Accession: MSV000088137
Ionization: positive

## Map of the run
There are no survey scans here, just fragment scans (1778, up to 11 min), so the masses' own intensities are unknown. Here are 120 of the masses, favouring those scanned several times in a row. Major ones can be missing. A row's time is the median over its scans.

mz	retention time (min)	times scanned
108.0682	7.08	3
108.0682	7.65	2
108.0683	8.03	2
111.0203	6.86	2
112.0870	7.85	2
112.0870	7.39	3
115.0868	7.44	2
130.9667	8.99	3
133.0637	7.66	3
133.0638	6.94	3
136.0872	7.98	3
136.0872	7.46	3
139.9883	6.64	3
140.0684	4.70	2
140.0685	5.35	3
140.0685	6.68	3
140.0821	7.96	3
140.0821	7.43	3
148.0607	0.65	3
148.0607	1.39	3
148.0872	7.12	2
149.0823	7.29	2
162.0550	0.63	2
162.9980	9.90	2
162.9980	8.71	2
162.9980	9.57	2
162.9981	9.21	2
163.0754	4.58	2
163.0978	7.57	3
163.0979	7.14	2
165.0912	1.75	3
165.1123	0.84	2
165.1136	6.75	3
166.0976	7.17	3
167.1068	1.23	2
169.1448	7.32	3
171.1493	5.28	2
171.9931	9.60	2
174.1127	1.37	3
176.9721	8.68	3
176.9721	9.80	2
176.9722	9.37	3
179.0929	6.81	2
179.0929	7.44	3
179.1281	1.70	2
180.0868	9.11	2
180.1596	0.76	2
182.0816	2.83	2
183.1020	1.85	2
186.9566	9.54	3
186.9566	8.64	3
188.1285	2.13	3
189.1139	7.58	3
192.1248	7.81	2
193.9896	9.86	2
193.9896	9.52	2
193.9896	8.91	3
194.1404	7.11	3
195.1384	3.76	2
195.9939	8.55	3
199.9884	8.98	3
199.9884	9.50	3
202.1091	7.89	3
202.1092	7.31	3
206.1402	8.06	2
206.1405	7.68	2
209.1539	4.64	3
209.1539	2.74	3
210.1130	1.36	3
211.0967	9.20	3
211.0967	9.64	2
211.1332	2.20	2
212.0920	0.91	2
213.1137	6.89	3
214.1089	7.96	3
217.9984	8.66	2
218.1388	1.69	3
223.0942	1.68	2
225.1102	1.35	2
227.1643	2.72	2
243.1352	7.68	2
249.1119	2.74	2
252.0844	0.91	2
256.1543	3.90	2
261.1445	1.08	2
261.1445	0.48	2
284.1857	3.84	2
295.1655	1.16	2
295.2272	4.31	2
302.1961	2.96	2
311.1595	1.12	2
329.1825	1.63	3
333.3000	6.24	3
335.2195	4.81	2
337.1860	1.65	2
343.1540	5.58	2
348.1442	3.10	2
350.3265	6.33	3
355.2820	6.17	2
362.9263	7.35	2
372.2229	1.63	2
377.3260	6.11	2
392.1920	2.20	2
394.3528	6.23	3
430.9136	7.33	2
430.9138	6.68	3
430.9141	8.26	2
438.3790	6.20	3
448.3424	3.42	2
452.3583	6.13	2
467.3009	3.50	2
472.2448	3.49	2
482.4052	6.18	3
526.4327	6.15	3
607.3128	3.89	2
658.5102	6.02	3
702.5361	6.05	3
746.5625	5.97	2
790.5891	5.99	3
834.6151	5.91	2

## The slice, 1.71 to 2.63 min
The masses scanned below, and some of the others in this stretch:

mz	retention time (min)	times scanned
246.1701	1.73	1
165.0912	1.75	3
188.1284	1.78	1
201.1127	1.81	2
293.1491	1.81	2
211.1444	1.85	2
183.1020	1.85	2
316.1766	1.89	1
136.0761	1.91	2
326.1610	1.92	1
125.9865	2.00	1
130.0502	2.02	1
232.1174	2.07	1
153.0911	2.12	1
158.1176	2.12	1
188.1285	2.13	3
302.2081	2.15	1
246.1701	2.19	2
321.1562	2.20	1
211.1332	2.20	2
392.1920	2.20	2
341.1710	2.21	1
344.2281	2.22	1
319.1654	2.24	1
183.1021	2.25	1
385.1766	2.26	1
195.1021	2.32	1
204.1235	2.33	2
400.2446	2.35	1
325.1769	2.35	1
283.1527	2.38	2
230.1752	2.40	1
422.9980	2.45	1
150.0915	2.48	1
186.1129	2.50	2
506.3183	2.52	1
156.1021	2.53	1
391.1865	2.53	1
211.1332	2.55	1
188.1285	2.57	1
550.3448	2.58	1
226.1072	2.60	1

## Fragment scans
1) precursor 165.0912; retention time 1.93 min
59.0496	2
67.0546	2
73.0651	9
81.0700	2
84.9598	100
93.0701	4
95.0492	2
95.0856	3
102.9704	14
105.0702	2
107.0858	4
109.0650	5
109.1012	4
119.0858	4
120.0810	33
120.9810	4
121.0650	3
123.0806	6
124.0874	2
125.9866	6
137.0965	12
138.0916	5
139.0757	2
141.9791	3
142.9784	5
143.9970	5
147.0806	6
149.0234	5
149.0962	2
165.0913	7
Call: Neutral losses: CO to 137.0965. Small ions: 137.0965 C9H13O+, 123.0806 C8H11O+, 120.0810 C8H10N+, 109.0650 C7H9O+, 73.0651 C4H9O+. Commonly read as 120.0810 (phenylalanine immonium), though other structures fit. No confident formula. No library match.

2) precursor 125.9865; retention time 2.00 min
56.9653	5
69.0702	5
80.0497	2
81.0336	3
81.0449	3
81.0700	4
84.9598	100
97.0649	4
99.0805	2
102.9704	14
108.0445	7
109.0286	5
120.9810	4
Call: Reads as calcium adduct ion (CaC3H4NO2+).

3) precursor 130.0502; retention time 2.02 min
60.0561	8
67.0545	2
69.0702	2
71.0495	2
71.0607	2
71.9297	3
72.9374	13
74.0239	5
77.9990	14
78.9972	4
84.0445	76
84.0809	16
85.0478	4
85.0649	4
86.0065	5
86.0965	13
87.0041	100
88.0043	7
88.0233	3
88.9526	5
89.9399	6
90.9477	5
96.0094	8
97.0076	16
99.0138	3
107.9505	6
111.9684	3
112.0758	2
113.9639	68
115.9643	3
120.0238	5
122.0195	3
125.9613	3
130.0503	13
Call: C5H8NO3+; most likely C5H7NO3 as [M+H]+. No structure assigned. Some main peaks are unassigned, so the spectrum may be mixed.

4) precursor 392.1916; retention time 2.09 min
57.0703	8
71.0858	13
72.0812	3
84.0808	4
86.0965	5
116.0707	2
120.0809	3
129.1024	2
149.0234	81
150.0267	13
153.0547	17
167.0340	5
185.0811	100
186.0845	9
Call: Tentative composition C17H30NO9+.
Fragment ions:
- 57.0703 = C4H9+
- 71.0858 = C5H11+
- 149.0234 = C8H5O3+
- 153.0547 = C8H9O3+
- 167.0340 = C8H7O4+
- 185.0811 = C9H13O4+

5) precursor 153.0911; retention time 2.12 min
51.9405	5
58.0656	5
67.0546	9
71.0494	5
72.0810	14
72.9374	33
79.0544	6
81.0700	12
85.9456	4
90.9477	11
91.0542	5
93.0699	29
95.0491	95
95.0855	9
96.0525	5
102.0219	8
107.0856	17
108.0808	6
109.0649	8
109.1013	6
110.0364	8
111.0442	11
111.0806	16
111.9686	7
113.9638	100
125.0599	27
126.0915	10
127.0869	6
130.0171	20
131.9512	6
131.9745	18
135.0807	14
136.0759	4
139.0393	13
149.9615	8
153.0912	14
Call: C9H13O2+; most likely C9H12O2 as [M+H]+. No structure assigned.
Fragment ions:
- 67.0546 = C5H7+ (C4H6O2 lost)
- 71.0494 = C4H7O+ (C5H6O lost)
- 79.0544 = C6H7+ (C3H6O2 lost)
- 81.0700 = C6H9+ (C3H4O2 lost)
- 91.0542 = C7H7+ (C2H6O2 lost)
- 93.0699 = C7H9+ (C2H4O2 lost)
- 95.0491 = C6H7O+ (C3H6O lost)
- 95.0855 = C7H11+ (C2H2O2 lost)
- 107.0856 = C8H11+ (CH2O2 lost)
- 109.0649 = C7H9O+ (C2H4O lost)
- 109.1013 = C8H13+ (CO2 lost)
- 111.0442 = C6H7O2+ (C3H6 lost)
- 111.0806 = C7H11O+ (C2H2O lost)
- 125.0599 = C7H9O2+ (C2H4 lost)
- 135.0807 = C9H11O+ (H2O lost)
- 153.0912 = C9H13O2+ (precursor)

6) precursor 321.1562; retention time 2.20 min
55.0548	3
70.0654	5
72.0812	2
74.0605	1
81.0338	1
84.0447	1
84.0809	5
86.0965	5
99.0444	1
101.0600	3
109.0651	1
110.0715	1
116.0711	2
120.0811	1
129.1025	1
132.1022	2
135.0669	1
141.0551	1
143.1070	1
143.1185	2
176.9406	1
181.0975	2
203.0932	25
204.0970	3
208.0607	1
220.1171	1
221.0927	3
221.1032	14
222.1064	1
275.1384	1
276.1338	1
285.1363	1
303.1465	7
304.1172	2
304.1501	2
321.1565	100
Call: Formula only (level 4): C15H20N4O4, [M+H]+.
Fragment ions:
- 55.0548 = C4H7+
- 70.0654 = C4H8N+
- 72.0812 = C4H10N+
- 74.0605 = C3H8NO+
- 81.0338 = C5H5O+
- 84.0809 = C5H10N+
- 86.0965 = C5H12N+
- 99.0444 = C5H7O2+
- 101.0600 = C5H9O2+
- 110.0715 = C5H8N3+
- 116.0711 = C5H10NO2+
- 120.0811 = C8H10N+
- 129.1025 = C6H13N2O+
- 132.1022 = C6H14NO2+
- 135.0669 = C6H7N4+
- 141.0551 = C7H9O3+
- 143.1070 = C8H15O2+
- 143.1185 = C7H15N2O+
- 181.0975 = C9H13N2O2+
- 203.0932 = C10H11N4O+
- 208.0607 = C10H10NO4+
- 221.0927 = C11H13N2O3+
- 221.1032 = C10H13N4O2+
- 276.1338 = C14H18N3O3+ (CH3NO lost)
- 303.1465 = C15H19N4O3+ (H2O lost)
- 321.1565 = C15H21N4O4+ (precursor)

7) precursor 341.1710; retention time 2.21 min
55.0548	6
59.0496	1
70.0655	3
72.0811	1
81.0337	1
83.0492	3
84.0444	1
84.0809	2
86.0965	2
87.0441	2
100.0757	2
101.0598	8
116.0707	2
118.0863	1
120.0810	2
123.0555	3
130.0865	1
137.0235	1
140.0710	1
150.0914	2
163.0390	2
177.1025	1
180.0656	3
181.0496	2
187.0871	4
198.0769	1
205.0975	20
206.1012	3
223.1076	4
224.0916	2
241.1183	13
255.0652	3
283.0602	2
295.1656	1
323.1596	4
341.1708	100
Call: C16H25N2O6+; most likely C16H24N2O6 as [M+H]+. No structure assigned.
Fragment ions:
- 55.0548 = C4H7+
- 59.0496 = C3H7O+
- 70.0655 = C4H8N+
- 72.0811 = C4H10N+
- 81.0337 = C5H5O+
- 83.0492 = C5H7O+
- 84.0444 = C4H6NO+
- 84.0809 = C5H10N+
- 86.0965 = C5H12N+
- 87.0441 = C4H7O2+
- 100.0757 = C5H10NO+
- 101.0598 = C5H9O2+
- 116.0707 = C5H10NO2+
- 118.0863 = C5H12NO2+
- 120.0810 = C8H10N+
- 123.0555 = C6H7N2O+
- 130.0865 = C6H12NO2+
- 137.0235 = C7H5O3+
- 140.0710 = C7H10NO2+
- 150.0914 = C9H12NO+
- 163.0390 = C9H7O3+
- 177.1025 = C10H13N2O+
- 180.0656 = C9H10NO3+
- 181.0496 = C9H9O4+
- 187.0871 = C11H11N2O+
- 198.0769 = C9H12NO4+
- 205.0975 = C11H13N2O2+
- 223.1076 = C11H15N2O3+
- 224.0916 = C11H14NO4+
- 241.1183 = C11H17N2O4+
- 295.1656 = C15H23N2O4+ (CH2O2 lost)
- 323.1596 = C16H23N2O5+ (H2O lost)
- 341.1708 = C16H25N2O6+ (precursor)

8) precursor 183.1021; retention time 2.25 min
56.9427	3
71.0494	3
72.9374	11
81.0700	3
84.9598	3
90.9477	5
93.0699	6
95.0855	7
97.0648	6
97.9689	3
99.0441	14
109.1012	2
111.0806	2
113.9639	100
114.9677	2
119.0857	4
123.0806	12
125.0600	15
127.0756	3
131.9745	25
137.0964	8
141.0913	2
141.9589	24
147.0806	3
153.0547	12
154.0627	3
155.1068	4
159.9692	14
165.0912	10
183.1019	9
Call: C10H15O3+; most likely C10H14O3 as [M+H]+. No structure assigned. Some main peaks are unassigned, so the spectrum may be mixed.

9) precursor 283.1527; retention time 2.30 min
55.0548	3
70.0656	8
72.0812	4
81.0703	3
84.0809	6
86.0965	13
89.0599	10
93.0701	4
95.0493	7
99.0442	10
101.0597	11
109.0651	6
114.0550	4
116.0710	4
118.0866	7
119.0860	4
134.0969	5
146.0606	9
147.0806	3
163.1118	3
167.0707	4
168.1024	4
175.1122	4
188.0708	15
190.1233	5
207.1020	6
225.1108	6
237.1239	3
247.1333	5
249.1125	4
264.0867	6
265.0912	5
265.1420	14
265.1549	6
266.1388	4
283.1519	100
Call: Neutral losses: H2O to 265.1420. Small ions: 163.1118 C11H15O+, 134.0969 C9H12N+, 119.0860 C9H11+, 118.0866 C5H12NO2+, 116.0710 C5H10NO2+, 109.0651 C7H9O+, 101.0597 C5H9O2+, 99.0442 C5H7O2+, 95.0493 C6H7O+, 93.0701 C7H9+, 89.0599 C4H9O2+, 86.0965 C5H12N+, 84.0809 C5H10N+, 81.0703 C6H9+, 72.0812 C4H10N+, 70.0656 C4H8N+, 55.0548 C4H7+. Commonly read as 89.0599 (polyethylene glycol unit), 86.0965 (leucine or isoleucine immonium), 84.0809 (lysine or pipecolate immonium), though other structures fit. No confident formula. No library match.

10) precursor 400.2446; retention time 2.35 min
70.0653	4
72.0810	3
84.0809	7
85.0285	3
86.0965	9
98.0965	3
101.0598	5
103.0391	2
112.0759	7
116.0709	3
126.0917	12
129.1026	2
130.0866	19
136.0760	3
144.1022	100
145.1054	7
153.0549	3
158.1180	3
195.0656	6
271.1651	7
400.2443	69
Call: Tentative composition C19H34N3O6+.
Fragment ions:
- 84.0809 = C5H10N+
- 86.0965 = C5H12N+
- 101.0598 = C5H9O2+
- 112.0759 = C6H10NO+
- 126.0917 = C7H12NO+
- 130.0866 = C6H12NO2+
- 144.1022 = C7H14NO2+
- 195.0656 = C10H11O4+
- 271.1651 = C13H23N2O4+
- 400.2443 = C19H34N3O6+ (precursor)

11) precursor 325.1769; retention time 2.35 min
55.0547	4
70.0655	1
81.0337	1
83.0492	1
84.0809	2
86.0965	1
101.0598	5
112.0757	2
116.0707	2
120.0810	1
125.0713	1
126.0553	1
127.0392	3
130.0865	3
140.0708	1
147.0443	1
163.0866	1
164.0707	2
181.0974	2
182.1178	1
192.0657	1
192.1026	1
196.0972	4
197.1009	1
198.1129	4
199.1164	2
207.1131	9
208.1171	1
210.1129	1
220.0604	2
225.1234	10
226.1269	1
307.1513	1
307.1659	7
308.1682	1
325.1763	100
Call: Tentative composition C16H25N2O5+.
Fragment ions:
- 55.0547 = C4H7+
- 70.0655 = C4H8N+
- 81.0337 = C5H5O+
- 83.0492 = C5H7O+
- 84.0809 = C5H10N+
- 86.0965 = C5H12N+
- 101.0598 = C5H9O2+
- 112.0757 = C6H10NO+
- 116.0707 = C5H10NO2+
- 120.0810 = C8H10N+
- 125.0713 = C6H9N2O+
- 126.0553 = C6H8NO2+
- 127.0392 = C6H7O3+
- 130.0865 = C6H12NO2+
- 140.0708 = C7H10NO2+
- 147.0443 = C9H7O2+
- 163.0866 = C9H11N2O+
- 164.0707 = C9H10NO2+
- 181.0974 = C9H13N2O2+
- 182.1178 = C10H16NO2+
- 192.0657 = C10H10NO3+
- 192.1026 = C11H14NO2+
- 196.0972 = C10H14NO3+
- 198.1129 = C10H16NO3+
- 207.1131 = C11H15N2O2+
- 210.1129 = C11H16NO3+
- 225.1234 = C11H17N2O3+
- 307.1659 = C16H23N2O4+ (H2O lost)
- 325.1763 = C16H25N2O5+ (precursor)

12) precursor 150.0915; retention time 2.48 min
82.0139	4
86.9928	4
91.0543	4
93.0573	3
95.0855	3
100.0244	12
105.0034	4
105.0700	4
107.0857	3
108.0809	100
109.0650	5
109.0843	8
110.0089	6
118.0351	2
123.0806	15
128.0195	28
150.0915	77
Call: C9H12NO+; most likely C9H11NO as [M+H]+. No structure assigned.
Candidates for C9H11NO [M+H]+, with the chance of each:
- 4`-Methylacetanilide, CC(=O)Nc1ccc(C)cc1 (9%)
- 2`-Methylacetanilide, CC(=O)Nc1ccccc1C (3%)
- other (88%)
Fragment ions:
- 105.0700 = C8H9+ (CH3NO lost)
- 108.0809 = C7H10N+ (C2H2O lost)
- 109.0650 = C7H9O+ (C2H3N lost)
- 123.0806 = C8H11O+ (HCN lost)
- 150.0915 = C9H12NO+ (precursor)

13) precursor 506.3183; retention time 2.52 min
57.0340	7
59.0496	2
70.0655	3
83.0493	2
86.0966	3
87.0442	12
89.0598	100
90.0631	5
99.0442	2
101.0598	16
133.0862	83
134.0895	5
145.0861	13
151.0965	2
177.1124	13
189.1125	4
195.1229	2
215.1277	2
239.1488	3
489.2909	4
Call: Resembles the [M+NH4]+ spectrum of undecaethylene glycol (OCCOCCOCCOCCOCCOCCOCCOCCOCCOCCOCCO, m/z 520.3328); the precursor differs by -CH2. Likely C21H44O12, observed as [M+NH4]+. Likely change: one CH2 fewer (demethylated form or lower homolog). The formula is firmer than the structure.
Fragment ions:
- 59.0496 = C3H7O+
- 87.0442 = C4H7O2+
- 89.0598 = C4H9O2+
- 133.0862 = C6H13O3+
- 177.1124 = C8H17O4+
- 489.2909 = C21H45O12+ (NH3 lost)

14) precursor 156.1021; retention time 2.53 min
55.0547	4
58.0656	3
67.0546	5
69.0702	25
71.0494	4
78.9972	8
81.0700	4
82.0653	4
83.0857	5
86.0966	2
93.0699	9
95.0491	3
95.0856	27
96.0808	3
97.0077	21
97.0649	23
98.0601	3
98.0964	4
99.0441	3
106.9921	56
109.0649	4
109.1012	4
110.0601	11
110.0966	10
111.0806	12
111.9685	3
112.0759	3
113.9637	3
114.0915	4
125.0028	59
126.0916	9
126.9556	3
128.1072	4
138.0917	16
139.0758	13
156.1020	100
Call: C8H14NO2+; most likely C8H13NO2 as [M+H]+. No structure assigned.
Fragment ions:
- 55.0547 = C4H7+
- 58.0656 = C3H8N+ (C5H6O2 lost)
- 67.0546 = C5H7+ (C3H7NO2 lost)
- 69.0702 = C5H9+ (C3H5NO2 lost)
- 71.0494 = C4H7O+ (C4H7NO lost)
- 81.0700 = C6H9+ (C2H5NO2 lost)
- 82.0653 = C5H8N+ (C3H6O2 lost)
- 83.0857 = C6H11+ (C2H3NO2 lost)
- 86.0966 = C5H12N+ (C3H2O2 lost)
- 93.0699 = C7H9+ (CH5NO2 lost)
- 95.0491 = C6H7O+ (C2H7NO lost)
- 95.0856 = C7H11+ (CH3NO2 lost)
- 96.0808 = C6H10N+ (C2H4O2 lost)
- 97.0649 = C6H9O+ (C2H5NO lost)
- 98.0601 = C5H8NO+ (C3H6O lost)
- 98.0964 = C6H12N+ (C2H2O2 lost)
- 99.0441 = C5H7O2+ (C3H7N lost)
- 109.0649 = C7H9O+ (CH5NO lost)
- 110.0601 = C6H8NO+ (C2H6O lost)
- 110.0966 = C7H12N+ (CH2O2 lost)
- 111.0806 = C7H11O+ (CH3NO lost)
- 112.0759 = C6H10NO+ (C2H4O lost)
- 114.0915 = C6H12NO+ (C2H2O lost)
- 126.0916 = C7H12NO+ (CH2O lost)
- 128.1072 = C7H14NO+ (CO lost)
- 138.0917 = C8H12NO+ (H2O lost)
- 139.0758 = C8H11O2+ (NH3 lost)
- 156.1020 = C8H14NO2+ (precursor)

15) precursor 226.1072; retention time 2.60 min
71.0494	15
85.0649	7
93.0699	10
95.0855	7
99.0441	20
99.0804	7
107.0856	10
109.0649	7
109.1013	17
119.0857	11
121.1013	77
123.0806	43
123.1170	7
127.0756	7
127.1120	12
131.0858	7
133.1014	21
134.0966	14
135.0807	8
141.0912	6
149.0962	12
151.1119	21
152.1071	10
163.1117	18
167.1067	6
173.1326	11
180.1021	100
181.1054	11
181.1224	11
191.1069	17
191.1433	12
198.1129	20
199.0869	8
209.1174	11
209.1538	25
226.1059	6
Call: C11H16NO4+; most likely C11H15NO4 as [M+H]+. No structure assigned.
Fragment ions:
- 71.0494 = C4H7O+
- 85.0649 = C5H9O+
- 93.0699 = C7H9+
- 95.0855 = C7H11+
- 99.0441 = C5H7O2+
- 99.0804 = C6H11O+
- 107.0856 = C8H11+
- 109.0649 = C7H9O+
- 109.1013 = C8H13+
- 119.0857 = C9H11+
- 121.1013 = C9H13+
- 123.0806 = C8H11O+
- 123.1170 = C9H15+
- 127.0756 = C7H11O2+ (C4H5NO2 lost)
- 127.1120 = C8H15O+ (C3HNO3 lost)
- 131.0858 = C10H11+ (CH5NO4 lost)
- 133.1014 = C10H13+ (CH3NO4 lost)
- 134.0966 = C9H12N+ (C2H4O4 lost)
- 135.0807 = C9H11O+ (C2H5NO3 lost)
- 141.0912 = C8H13O2+ (C3H3NO2 lost)
- 149.0962 = C10H13O+ (CH3NO3 lost)
- 151.1119 = C10H15O+ (CHNO3 lost)
- 152.1071 = C9H14NO+ (C2H2O3 lost)
- 167.1067 = C10H15O2+ (CHNO2 lost)
- 180.1021 = C10H14NO2+ (CH2O2 lost)
- 198.1129 = C10H16NO3+ (CO lost)
- 226.1059 = C11H16NO4+ (precursor)

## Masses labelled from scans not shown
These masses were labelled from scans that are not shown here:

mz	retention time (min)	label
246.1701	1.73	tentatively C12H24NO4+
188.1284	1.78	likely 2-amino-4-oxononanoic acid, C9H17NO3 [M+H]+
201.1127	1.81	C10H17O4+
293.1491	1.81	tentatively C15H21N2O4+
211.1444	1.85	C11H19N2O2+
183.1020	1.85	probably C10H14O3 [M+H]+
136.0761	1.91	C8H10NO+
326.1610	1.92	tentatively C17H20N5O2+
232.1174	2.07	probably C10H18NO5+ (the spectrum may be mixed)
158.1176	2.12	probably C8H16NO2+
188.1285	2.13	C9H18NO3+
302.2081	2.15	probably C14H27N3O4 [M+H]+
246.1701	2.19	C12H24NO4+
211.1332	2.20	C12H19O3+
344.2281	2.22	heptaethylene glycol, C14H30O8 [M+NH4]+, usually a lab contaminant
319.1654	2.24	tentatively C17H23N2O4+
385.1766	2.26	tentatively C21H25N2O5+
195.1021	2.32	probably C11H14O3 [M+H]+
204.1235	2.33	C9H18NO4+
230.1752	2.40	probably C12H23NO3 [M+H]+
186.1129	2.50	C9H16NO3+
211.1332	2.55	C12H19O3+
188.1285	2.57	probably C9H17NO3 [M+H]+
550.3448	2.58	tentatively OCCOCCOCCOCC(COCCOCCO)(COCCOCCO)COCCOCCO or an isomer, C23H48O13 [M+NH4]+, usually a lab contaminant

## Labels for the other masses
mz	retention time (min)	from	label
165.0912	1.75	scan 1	unassigned
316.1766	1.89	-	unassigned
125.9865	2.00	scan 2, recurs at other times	probably a calcium adduct ion (perhaps background, or a peak's tail)
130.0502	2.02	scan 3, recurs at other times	probably C5H7NO3 [M+H]+ (the spectrum may be mixed) (perhaps background, or a peak's tail)
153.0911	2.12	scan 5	probably C9H12O2 [M+H]+
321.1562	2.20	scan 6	probably C15H20N4O4 [M+H]+
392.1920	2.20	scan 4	tentatively C17H30NO9+
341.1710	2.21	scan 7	probably C16H24N2O6 [M+H]+
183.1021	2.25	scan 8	probably C10H14O3 [M+H]+ (the spectrum may be mixed)
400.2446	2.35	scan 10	tentatively C19H34N3O6+
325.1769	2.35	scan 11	tentatively C16H25N2O5+
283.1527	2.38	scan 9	unassigned
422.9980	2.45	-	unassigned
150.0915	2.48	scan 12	probably C9H11NO [M+H]+
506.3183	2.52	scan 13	probably C21H44O12 [M+NH4]+, in a PEG-type series, so probably a contaminant
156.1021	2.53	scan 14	probably C8H13NO2 [M+H]+
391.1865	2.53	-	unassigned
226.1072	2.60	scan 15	probably C11H15NO4 [M+H]+